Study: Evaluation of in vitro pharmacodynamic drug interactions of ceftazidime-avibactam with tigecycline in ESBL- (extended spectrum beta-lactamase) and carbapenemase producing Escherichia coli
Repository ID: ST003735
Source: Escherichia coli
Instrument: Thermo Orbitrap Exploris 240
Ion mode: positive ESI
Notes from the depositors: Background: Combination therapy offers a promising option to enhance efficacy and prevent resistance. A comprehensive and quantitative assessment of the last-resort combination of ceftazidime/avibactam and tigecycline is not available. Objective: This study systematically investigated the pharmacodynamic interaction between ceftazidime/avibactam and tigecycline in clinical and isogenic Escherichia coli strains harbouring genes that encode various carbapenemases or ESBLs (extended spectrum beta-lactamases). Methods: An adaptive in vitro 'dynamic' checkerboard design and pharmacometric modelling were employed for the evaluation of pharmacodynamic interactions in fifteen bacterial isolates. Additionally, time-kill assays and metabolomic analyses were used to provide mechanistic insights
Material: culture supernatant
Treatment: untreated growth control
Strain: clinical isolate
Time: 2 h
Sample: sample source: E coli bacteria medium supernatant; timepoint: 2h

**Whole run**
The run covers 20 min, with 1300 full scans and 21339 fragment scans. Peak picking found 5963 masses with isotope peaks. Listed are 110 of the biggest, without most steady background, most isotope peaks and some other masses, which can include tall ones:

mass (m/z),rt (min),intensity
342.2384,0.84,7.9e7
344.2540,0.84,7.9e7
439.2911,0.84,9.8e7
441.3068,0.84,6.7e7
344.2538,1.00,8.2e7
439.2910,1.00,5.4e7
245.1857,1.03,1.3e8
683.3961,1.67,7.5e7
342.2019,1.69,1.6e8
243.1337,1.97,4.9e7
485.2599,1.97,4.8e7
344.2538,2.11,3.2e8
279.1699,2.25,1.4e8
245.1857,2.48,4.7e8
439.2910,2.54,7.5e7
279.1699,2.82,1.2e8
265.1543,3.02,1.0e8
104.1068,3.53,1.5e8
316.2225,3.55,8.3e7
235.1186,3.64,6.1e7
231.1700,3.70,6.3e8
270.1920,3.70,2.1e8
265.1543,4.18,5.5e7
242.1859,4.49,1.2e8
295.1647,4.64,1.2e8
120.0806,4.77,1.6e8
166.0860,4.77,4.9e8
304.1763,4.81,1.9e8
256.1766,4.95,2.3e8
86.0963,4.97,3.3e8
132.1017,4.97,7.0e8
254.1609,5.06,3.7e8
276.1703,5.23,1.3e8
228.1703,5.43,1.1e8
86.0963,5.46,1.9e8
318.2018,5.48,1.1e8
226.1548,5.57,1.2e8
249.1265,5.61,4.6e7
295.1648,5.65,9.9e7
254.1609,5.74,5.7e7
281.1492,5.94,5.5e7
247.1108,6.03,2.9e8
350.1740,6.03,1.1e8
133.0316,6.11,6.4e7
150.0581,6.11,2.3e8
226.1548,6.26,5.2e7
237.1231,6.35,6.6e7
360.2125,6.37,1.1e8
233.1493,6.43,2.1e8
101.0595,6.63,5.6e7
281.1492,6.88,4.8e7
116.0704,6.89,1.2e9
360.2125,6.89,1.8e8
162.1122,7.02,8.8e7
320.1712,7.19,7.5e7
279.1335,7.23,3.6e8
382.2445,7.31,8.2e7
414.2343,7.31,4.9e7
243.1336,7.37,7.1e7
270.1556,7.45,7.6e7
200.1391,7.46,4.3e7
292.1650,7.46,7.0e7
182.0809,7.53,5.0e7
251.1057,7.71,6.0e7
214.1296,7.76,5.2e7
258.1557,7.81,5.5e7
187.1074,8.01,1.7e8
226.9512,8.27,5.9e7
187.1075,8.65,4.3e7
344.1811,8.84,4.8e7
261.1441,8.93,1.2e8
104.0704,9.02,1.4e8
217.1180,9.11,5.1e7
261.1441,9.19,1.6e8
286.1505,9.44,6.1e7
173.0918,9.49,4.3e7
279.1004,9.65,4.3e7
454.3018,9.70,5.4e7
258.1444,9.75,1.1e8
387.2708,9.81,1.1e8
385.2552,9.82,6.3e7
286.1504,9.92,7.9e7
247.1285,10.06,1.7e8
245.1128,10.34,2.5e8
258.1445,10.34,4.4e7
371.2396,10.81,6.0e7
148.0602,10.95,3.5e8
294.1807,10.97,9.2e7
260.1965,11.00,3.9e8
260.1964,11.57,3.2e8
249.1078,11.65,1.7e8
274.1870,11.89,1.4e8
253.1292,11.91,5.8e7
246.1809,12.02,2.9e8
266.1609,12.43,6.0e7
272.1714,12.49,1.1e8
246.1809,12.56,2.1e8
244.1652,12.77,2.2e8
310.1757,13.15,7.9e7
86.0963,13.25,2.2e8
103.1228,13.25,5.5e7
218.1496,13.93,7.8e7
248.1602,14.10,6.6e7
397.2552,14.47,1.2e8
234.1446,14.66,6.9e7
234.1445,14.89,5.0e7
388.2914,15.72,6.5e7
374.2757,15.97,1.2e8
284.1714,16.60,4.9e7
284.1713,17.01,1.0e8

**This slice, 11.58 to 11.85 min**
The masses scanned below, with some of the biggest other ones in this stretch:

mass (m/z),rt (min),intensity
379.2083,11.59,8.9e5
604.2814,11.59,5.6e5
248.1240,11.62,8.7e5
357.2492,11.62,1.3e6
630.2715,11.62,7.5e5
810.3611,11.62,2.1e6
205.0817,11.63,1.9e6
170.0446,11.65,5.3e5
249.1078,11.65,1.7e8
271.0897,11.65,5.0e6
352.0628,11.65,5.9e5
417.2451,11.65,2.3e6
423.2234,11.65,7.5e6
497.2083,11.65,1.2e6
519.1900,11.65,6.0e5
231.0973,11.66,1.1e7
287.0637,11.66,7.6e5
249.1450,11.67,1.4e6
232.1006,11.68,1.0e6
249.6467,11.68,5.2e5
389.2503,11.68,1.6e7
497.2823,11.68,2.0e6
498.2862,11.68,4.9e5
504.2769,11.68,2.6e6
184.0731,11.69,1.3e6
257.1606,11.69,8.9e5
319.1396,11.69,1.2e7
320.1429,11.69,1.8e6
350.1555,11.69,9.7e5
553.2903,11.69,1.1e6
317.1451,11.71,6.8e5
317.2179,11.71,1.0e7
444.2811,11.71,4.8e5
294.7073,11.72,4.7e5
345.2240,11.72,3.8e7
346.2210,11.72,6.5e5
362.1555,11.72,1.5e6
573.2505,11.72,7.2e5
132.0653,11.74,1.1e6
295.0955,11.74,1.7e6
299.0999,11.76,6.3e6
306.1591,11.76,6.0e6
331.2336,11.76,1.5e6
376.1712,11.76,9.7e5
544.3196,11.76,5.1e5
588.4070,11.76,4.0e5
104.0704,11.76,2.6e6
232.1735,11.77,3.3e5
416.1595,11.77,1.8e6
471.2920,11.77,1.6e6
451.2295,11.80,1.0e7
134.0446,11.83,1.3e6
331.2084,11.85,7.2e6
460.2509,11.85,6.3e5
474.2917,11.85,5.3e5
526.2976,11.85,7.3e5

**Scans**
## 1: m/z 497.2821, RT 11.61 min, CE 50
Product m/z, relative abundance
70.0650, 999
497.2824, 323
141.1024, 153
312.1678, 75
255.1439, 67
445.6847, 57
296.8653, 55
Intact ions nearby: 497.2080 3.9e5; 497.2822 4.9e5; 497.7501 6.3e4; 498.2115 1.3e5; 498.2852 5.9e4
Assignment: Tentatively Enterostatin, CC(N)C(=O)N1CCCC1C(=O)NCC(=O)N1CCCC1C(=O)NC(CCCNC(=N)N)C(=O)O or a related isomer (C21H36N8O6, [M+H]+). Confidence 0.63. Class: Polypeptides.

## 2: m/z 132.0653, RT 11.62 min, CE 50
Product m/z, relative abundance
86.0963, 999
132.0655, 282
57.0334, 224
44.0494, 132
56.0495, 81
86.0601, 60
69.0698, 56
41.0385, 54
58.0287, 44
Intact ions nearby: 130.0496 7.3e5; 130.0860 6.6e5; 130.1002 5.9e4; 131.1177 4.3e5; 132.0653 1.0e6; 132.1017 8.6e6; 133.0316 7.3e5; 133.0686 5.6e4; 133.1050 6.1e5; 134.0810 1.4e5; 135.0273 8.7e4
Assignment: Ion formula C5H10NO3+; adduct and structure open. Much of the strong signal is not assigned to this ion. The spectrum may be mixed.

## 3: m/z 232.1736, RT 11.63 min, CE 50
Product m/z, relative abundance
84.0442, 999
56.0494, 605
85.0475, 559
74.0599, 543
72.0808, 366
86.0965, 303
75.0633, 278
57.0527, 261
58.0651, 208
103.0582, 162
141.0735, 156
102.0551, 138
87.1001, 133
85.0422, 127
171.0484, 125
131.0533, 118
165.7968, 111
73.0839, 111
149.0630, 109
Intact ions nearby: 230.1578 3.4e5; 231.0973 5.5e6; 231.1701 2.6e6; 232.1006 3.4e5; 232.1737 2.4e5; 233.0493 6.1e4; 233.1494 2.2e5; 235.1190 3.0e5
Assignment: C11H23N2O3+; most likely C11H22N2O3 as [M+H]+. No structure assigned. Confidence 0.93. Class: Carboxylic acids and derivatives. The selected precursor is its M+1 isotope peak. The spectrum may be mixed.

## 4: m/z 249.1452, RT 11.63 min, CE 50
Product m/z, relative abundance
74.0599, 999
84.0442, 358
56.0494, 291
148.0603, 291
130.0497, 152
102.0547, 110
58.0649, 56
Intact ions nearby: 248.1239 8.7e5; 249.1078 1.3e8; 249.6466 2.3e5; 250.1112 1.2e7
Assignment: Assigned product ions: 84.0442 C4H6NO+, 74.0599 C3H8NO+, 56.0494 C3H6N+. Ion formula probably C10H21N2O5+. Confidence 0.73. Class: Carboxylic acids and derivatives. The spectrum may be mixed.

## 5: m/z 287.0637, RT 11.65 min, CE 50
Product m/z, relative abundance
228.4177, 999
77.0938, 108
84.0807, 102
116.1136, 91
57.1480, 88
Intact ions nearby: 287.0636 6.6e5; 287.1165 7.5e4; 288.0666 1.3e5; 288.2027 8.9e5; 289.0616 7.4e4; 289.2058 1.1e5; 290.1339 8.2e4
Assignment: Ion formula C9H16KN2O6+; adduct and structure open. Another ion of the same compound would help confirm this. Much of the strong signal is not assigned to this ion.

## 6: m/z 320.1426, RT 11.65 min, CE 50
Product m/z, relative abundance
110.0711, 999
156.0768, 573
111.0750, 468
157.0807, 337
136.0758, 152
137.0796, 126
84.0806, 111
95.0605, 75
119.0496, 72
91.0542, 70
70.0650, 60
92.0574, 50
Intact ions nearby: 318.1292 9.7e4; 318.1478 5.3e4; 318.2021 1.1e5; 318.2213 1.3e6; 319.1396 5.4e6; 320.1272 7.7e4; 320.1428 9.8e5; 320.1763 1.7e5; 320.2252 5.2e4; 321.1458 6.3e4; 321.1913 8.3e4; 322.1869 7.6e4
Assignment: [M+H]+ of C15H18N4O4; probably YH dipeptide, NC(Cc1ccc(O)cc1)C(=O)NC(Cc1cnc[nH]1)C(=O)O or a near isomer. Confidence 0.71. Class: Carboxylic acids and derivatives. The selected precursor is its M+1 isotope peak.

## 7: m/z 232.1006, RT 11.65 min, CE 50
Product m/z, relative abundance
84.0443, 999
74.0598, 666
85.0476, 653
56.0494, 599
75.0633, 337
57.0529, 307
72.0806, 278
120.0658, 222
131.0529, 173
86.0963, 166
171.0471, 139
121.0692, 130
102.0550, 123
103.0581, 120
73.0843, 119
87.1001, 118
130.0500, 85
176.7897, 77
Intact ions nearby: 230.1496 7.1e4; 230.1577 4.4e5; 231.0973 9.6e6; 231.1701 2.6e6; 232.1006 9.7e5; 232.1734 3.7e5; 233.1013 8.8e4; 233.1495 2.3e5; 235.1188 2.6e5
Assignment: Mass differences fit C5H7NO3 to 103.0581. Ion formula C9H15N2O5+; adduct and structure open. Confidence 0.98. Class: Carboxylic acids and derivatives. The selected precursor is its M+1 isotope peak.

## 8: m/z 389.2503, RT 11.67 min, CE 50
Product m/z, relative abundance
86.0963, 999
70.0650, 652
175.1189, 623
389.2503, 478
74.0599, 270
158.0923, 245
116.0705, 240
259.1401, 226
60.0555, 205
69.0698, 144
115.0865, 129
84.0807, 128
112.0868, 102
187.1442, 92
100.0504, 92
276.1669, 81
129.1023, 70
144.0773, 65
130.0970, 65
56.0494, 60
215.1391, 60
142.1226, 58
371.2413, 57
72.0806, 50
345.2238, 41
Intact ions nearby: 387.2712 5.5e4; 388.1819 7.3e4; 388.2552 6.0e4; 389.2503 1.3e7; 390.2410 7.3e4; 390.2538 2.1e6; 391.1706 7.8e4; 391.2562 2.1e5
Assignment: Tentatively Ile-Thr-Arg, CCC(C)C(N)C(=O)NC(C(=O)NC(CCCN=C(N)N)C(=O)O)C(C)O or a related isomer (C16H32N6O5, [M+H]+). Confidence 0.52. Class: Polypeptides.
Chance of each structure for C16H32N6O5 [M+H]+: Ile-Thr-Arg, CCC(C)C(N)C(=O)NC(C(=O)NC(CCCN=C(N)N)C(=O)O)C(C)O 33% | leucylthreonylarginine, CC(C)CC(N)C(=O)NC(C(=O)NC(CCCN=C(N)N)C(=O)O)C(C)O 3% | none of these 64%

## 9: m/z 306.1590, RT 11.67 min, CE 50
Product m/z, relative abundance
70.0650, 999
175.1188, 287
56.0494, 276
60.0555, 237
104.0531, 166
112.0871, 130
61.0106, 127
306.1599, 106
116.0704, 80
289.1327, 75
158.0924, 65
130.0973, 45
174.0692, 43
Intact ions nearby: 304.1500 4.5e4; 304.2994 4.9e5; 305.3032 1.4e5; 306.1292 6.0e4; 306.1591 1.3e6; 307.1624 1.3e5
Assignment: Tentatively methionylarginine, CSCCC(N)C(=O)NC(CCCNC(=N)N)C(=O)O or a related isomer (C11H23N5O3S, [M+H]+). Confidence 0.51. Class: Carboxylic acids and derivatives.
Chance of each structure for C11H23N5O3S [M+H]+: methionylarginine, CSCCC(N)C(=O)NC(CCCNC(=N)N)C(=O)O 20% | Arginylmethionine, CSCCC(NC(=O)C(N)CCCNC(=N)N)C(=O)O 10% | none of these 70%

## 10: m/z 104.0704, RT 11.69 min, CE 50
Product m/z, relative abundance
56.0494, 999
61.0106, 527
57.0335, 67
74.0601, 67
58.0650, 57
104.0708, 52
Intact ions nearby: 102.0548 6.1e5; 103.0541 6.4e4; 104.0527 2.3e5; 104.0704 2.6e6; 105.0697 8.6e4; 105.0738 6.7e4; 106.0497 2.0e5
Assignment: C4H10NO2+; most likely C4H9NO2 as [M+H]+. No structure assigned. Confidence 0.86.
Chance of each structure for C4H9NO2 [M+H]+: (3-aminooxetan-3-yl)methanol, NC1(CO)COC1 11% | none of these 89%

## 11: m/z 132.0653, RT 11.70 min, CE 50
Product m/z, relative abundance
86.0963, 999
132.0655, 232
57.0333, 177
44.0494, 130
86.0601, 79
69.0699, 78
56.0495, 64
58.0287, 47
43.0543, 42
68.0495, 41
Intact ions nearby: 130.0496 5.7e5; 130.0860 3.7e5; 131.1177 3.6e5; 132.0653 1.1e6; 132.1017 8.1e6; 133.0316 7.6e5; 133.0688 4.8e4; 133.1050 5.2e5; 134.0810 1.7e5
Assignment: Ion formula C5H10NO3+; adduct and structure open. Much of the strong signal is not assigned to this ion. The spectrum may be mixed.

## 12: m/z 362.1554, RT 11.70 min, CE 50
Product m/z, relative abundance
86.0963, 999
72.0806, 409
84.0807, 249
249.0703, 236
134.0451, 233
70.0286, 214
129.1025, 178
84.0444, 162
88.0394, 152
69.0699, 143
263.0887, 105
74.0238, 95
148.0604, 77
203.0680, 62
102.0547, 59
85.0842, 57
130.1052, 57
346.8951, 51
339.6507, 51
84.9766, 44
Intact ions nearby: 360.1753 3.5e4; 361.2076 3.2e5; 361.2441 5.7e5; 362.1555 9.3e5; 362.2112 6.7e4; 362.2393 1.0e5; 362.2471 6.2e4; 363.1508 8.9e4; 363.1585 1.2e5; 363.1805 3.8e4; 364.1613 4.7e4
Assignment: Fragments: 86.0963 C5H12N+, 84.0807 C5H10N+, 72.0806 C4H10N+. C14H24N3O8+; most likely C14H23N3O8 as [M+H]+. No structure assigned. Confidence 0.99.
Chance of each structure for C14H23N3O8 [M+H]+: Ile-Asp-Asp, CCC(C)C(N)C(=O)NC(CC(=O)O)C(=O)NC(CC(=O)O)C(=O)O 7% | Leu-Asp-Asp, CC(C)CC(N)C(=O)NC(CC(=O)O)C(=O)NC(CC(=O)O)C(=O)O 5% | none of these 88%

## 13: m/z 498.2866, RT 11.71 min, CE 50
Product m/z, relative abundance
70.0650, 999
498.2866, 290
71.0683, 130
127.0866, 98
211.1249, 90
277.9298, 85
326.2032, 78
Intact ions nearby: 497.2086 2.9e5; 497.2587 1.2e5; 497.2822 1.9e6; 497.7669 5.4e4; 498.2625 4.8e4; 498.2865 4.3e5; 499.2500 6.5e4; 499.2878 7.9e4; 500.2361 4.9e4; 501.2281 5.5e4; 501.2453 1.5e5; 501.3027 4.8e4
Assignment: Tentatively Enterostatin, CC(N)C(=O)N1CCCC1C(=O)NCC(=O)N1CCCC1C(=O)NC(CCCNC(=N)N)C(=O)O or a related isomer (C21H36N8O6, [M+H]+). Confidence 0.58. Class: Polypeptides. The selected precursor is its M+1 isotope peak.

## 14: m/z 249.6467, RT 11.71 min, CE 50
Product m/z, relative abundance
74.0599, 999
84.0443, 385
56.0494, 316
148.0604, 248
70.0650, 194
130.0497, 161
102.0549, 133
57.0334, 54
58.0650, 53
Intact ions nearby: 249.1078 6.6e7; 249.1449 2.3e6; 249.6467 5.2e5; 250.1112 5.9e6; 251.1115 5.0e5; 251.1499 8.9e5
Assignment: No annotation. The spectrum may be mixed.

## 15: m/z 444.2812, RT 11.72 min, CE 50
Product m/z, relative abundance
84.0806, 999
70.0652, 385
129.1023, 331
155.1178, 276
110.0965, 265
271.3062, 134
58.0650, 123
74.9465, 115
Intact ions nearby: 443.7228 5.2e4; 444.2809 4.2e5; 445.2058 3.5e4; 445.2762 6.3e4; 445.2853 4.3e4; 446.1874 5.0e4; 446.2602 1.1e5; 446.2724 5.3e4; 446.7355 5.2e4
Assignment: Small ions: 155.1178 C8H15N2O+, 129.1023 C6H13N2O+, 110.0965 C7H12N+, 84.0806 C5H10N+, 70.0652 C4H8N+. Tentative formulas, best first: C20H38N5O6+ 0.84. If right, neutral C20H37N5O6, [M+H]+.

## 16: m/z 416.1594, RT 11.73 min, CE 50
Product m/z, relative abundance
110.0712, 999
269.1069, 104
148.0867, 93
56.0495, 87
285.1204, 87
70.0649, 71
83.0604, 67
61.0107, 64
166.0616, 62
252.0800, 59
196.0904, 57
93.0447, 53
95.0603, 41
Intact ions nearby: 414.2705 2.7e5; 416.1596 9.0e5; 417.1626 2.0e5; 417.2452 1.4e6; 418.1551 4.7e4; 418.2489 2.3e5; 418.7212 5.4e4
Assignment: Assigned product ions: 269.1069 C11H17N4O2S+, 148.0867 C8H10N3+, 110.0712 C5H8N3+. Tentatively CSCCC(N)C(=O)NC(Cc1cnc[nH]1)C(=O)NC(CCC(=O)O)C(=O)O or a related isomer (C16H25N5O6S, [M+H]+). Confidence 0.63. Class: Polypeptides.

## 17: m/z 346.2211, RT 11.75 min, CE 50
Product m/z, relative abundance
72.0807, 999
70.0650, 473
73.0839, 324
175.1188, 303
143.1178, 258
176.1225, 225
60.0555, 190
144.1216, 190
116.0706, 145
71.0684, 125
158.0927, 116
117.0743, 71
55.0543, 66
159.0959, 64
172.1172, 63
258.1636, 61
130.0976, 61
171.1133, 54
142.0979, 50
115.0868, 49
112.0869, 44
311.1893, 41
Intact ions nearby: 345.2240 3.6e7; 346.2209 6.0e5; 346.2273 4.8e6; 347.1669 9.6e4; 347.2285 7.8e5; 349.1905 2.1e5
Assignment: Small ions: 158.0927 C6H12N3O2+, 143.1178 C7H15N2O+, 116.0706 C5H10NO2+, 72.0807 C4H10N+, 70.0650 C4H8N+. The spectrum may be mixed.

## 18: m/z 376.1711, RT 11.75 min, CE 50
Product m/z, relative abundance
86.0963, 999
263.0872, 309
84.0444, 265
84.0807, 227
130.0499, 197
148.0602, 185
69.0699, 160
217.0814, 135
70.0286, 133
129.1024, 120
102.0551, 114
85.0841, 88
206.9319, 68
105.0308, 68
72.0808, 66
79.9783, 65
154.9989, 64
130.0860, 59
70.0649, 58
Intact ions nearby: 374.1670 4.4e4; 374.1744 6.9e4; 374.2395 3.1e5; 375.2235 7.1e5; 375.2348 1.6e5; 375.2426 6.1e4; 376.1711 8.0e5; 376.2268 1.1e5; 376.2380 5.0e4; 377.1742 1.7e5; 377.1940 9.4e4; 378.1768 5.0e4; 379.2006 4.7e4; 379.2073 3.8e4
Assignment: C15H26N3O8+; most likely C15H25N3O8 as [M+H]+. No structure assigned. Confidence 0.99.
Chance of each structure for C15H25N3O8 [M+H]+: Leu-Asp-Glu, CC(C)CC(N)C(=O)NC(CC(=O)O)C(=O)NC(CCC(=O)O)C(=O)O 13% | Ile-Asp-Glu, CCC(C)C(N)C(=O)NC(CC(=O)O)C(=O)NC(CCC(=O)O)C(=O)O 8% | none of these 79%

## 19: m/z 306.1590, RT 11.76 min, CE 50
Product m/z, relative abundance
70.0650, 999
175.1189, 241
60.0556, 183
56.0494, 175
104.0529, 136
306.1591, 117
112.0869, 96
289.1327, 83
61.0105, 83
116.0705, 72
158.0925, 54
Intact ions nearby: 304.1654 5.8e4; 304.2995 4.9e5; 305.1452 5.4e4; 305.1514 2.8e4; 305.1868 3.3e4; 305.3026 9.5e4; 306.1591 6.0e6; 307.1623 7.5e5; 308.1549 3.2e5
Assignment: Fragment formulas: 175.1189 C6H15N4O2+, 104.0529 C4H10NS+, 70.0650 C4H8N+, 56.0494 C3H6N+. Tentatively methionylarginine, CSCCC(N)C(=O)NC(CCCNC(=N)N)C(=O)O or a related isomer (C11H23N5O3S, [M+H]+). Confidence 0.51. Class: Carboxylic acids and derivatives.
Chance of each structure for C11H23N5O3S [M+H]+: methionylarginine, CSCCC(N)C(=O)NC(CCCNC(=N)N)C(=O)O 20% | Arginylmethionine, CSCCC(NC(=O)C(N)CCCNC(=N)N)C(=O)O 10% | none of these 70%

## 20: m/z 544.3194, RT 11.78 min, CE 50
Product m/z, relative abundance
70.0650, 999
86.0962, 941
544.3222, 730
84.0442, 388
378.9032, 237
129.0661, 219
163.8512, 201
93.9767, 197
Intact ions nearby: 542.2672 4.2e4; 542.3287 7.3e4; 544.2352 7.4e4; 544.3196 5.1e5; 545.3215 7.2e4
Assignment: C22H42N9O7+; most likely C22H41N9O7 as [M+H]+. No structure assigned. A better scan would help confirm this. Confidence 0.83.

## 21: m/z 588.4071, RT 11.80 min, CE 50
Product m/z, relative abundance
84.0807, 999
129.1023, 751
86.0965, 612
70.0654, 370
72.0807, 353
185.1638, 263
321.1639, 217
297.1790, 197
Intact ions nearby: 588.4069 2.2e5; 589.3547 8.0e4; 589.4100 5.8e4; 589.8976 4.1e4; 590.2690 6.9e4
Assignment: C27H54N7O7+; most likely C27H53N7O7 as [M+H]+. No structure assigned. A better scan would help confirm this. Confidence 0.93.
Chance of each structure for C27H53N7O7 [M+H]+: CCC(C)C(NC(=O)C(N)C(C)C)C(=O)NC(C(=O)NC(CCCCN)C(=O)NC(CCCCN)C(=O)O)C(C)O (in silico) 14% | none of these 86%

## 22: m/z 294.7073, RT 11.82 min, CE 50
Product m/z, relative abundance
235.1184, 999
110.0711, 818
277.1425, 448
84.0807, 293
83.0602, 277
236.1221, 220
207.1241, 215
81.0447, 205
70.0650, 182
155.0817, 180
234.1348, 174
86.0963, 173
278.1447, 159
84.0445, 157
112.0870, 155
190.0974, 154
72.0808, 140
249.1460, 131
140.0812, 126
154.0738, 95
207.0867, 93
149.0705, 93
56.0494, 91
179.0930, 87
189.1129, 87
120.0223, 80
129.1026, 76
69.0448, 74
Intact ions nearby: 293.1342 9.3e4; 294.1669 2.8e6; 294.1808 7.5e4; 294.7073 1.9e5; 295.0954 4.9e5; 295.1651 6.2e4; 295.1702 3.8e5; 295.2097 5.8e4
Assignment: Small ions: 86.0963 C5H12N+, 84.0807 C5H10N+, 83.0602 C4H7N2+, 81.0447 C4H5N2+, 70.0650 C4H8N+. The spectrum may be mixed.

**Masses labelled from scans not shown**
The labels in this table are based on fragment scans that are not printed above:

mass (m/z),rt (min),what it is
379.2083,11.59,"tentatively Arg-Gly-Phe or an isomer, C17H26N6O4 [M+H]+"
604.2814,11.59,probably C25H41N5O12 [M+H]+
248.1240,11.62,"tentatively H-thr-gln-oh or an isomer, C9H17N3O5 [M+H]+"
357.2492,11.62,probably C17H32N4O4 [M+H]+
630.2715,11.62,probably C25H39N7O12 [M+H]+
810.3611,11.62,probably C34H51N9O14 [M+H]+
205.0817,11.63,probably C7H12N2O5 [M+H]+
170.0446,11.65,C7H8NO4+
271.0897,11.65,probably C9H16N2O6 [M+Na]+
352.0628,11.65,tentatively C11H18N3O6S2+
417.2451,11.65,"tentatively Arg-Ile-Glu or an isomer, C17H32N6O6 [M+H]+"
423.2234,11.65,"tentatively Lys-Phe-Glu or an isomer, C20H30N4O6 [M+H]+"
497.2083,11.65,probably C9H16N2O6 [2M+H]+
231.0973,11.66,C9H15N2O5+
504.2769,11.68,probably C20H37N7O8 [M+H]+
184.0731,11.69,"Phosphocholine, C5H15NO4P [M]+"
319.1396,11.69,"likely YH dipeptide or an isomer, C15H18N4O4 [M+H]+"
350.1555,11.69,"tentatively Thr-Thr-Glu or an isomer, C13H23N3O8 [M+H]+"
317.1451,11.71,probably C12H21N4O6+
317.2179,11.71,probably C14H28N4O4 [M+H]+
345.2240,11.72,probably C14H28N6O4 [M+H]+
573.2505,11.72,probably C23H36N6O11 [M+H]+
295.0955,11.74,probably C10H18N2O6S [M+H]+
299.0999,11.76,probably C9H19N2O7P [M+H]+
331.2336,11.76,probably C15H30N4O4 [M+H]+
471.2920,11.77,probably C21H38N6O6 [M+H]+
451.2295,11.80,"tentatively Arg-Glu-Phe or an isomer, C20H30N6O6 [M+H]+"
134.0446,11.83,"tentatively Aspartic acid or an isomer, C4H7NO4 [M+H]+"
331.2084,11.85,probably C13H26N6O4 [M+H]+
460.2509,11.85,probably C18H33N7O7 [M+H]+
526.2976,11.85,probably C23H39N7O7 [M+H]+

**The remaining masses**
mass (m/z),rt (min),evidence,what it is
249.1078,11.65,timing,probably [M+H]+ of the molecule that gives 271.0897 (C9H16N2O6)
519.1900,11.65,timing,probably [2M+Na]+ of the molecule that gives 497.2083 (C9H16N2O6)
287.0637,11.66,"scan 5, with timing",probably [M+K]+ of the molecule that gives 271.0897 (C9H16N2O6)
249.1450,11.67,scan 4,tentatively C10H21N2O5+ (the spectrum may be mixed)
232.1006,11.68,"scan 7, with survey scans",probably an isotope peak of 231.0973
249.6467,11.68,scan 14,unlabelled
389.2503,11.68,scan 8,"tentatively Ile-Thr-Arg or an isomer, C16H32N6O5 [M+H]+"
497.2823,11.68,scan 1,"tentatively Enterostatin or an isomer, C21H36N8O6 [M+H]+"
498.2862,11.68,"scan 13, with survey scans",probably an isotope peak of 497.2823
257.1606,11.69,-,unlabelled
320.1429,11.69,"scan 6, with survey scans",probably an isotope peak of 319.1396
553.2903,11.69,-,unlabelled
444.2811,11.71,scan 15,unlabelled
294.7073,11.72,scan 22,unlabelled
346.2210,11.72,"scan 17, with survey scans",probably an isotope peak of 345.2240
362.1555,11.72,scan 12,probably C14H23N3O8 [M+H]+
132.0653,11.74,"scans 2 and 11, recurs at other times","probably C5H10NO3+ (the spectrum may be mixed) (perhaps background, or a peak's tail)"
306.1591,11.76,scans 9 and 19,"tentatively methionylarginine or an isomer, C11H23N5O3S [M+H]+"
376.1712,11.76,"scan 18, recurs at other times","probably C15H25N3O8 [M+H]+ (perhaps background, or a peak's tail)"
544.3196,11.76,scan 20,probably C22H41N9O7 [M+H]+
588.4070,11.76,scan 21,probably C27H53N7O7 [M+H]+
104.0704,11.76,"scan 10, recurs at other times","probably C4H9NO2 [M+H]+ (perhaps background, or a peak's tail)"
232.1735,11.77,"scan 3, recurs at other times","perhaps an isotope peak of C11H23N2O3+ (perhaps background, or a peak's tail)"
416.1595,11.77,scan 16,"tentatively CSCCC(N)C(=O)NC(Cc1cnc[nH]1)C(=O)NC(CCC(=O)O)C(=O)O or an isomer, C16H25N5O6S [M+H]+"
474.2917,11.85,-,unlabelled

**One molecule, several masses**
- At 11.65 min, 3 masses probably come from one molecule, C9H16N2O6: 271.0897 [M+Na]+, 249.1078 [M+H]+ and 287.0637 [M+K]+.
- At 11.65 min, 2 masses probably come from one molecule, C9H16N2O6: 497.2083 [2M+H]+ and 519.1900 [2M+Na]+.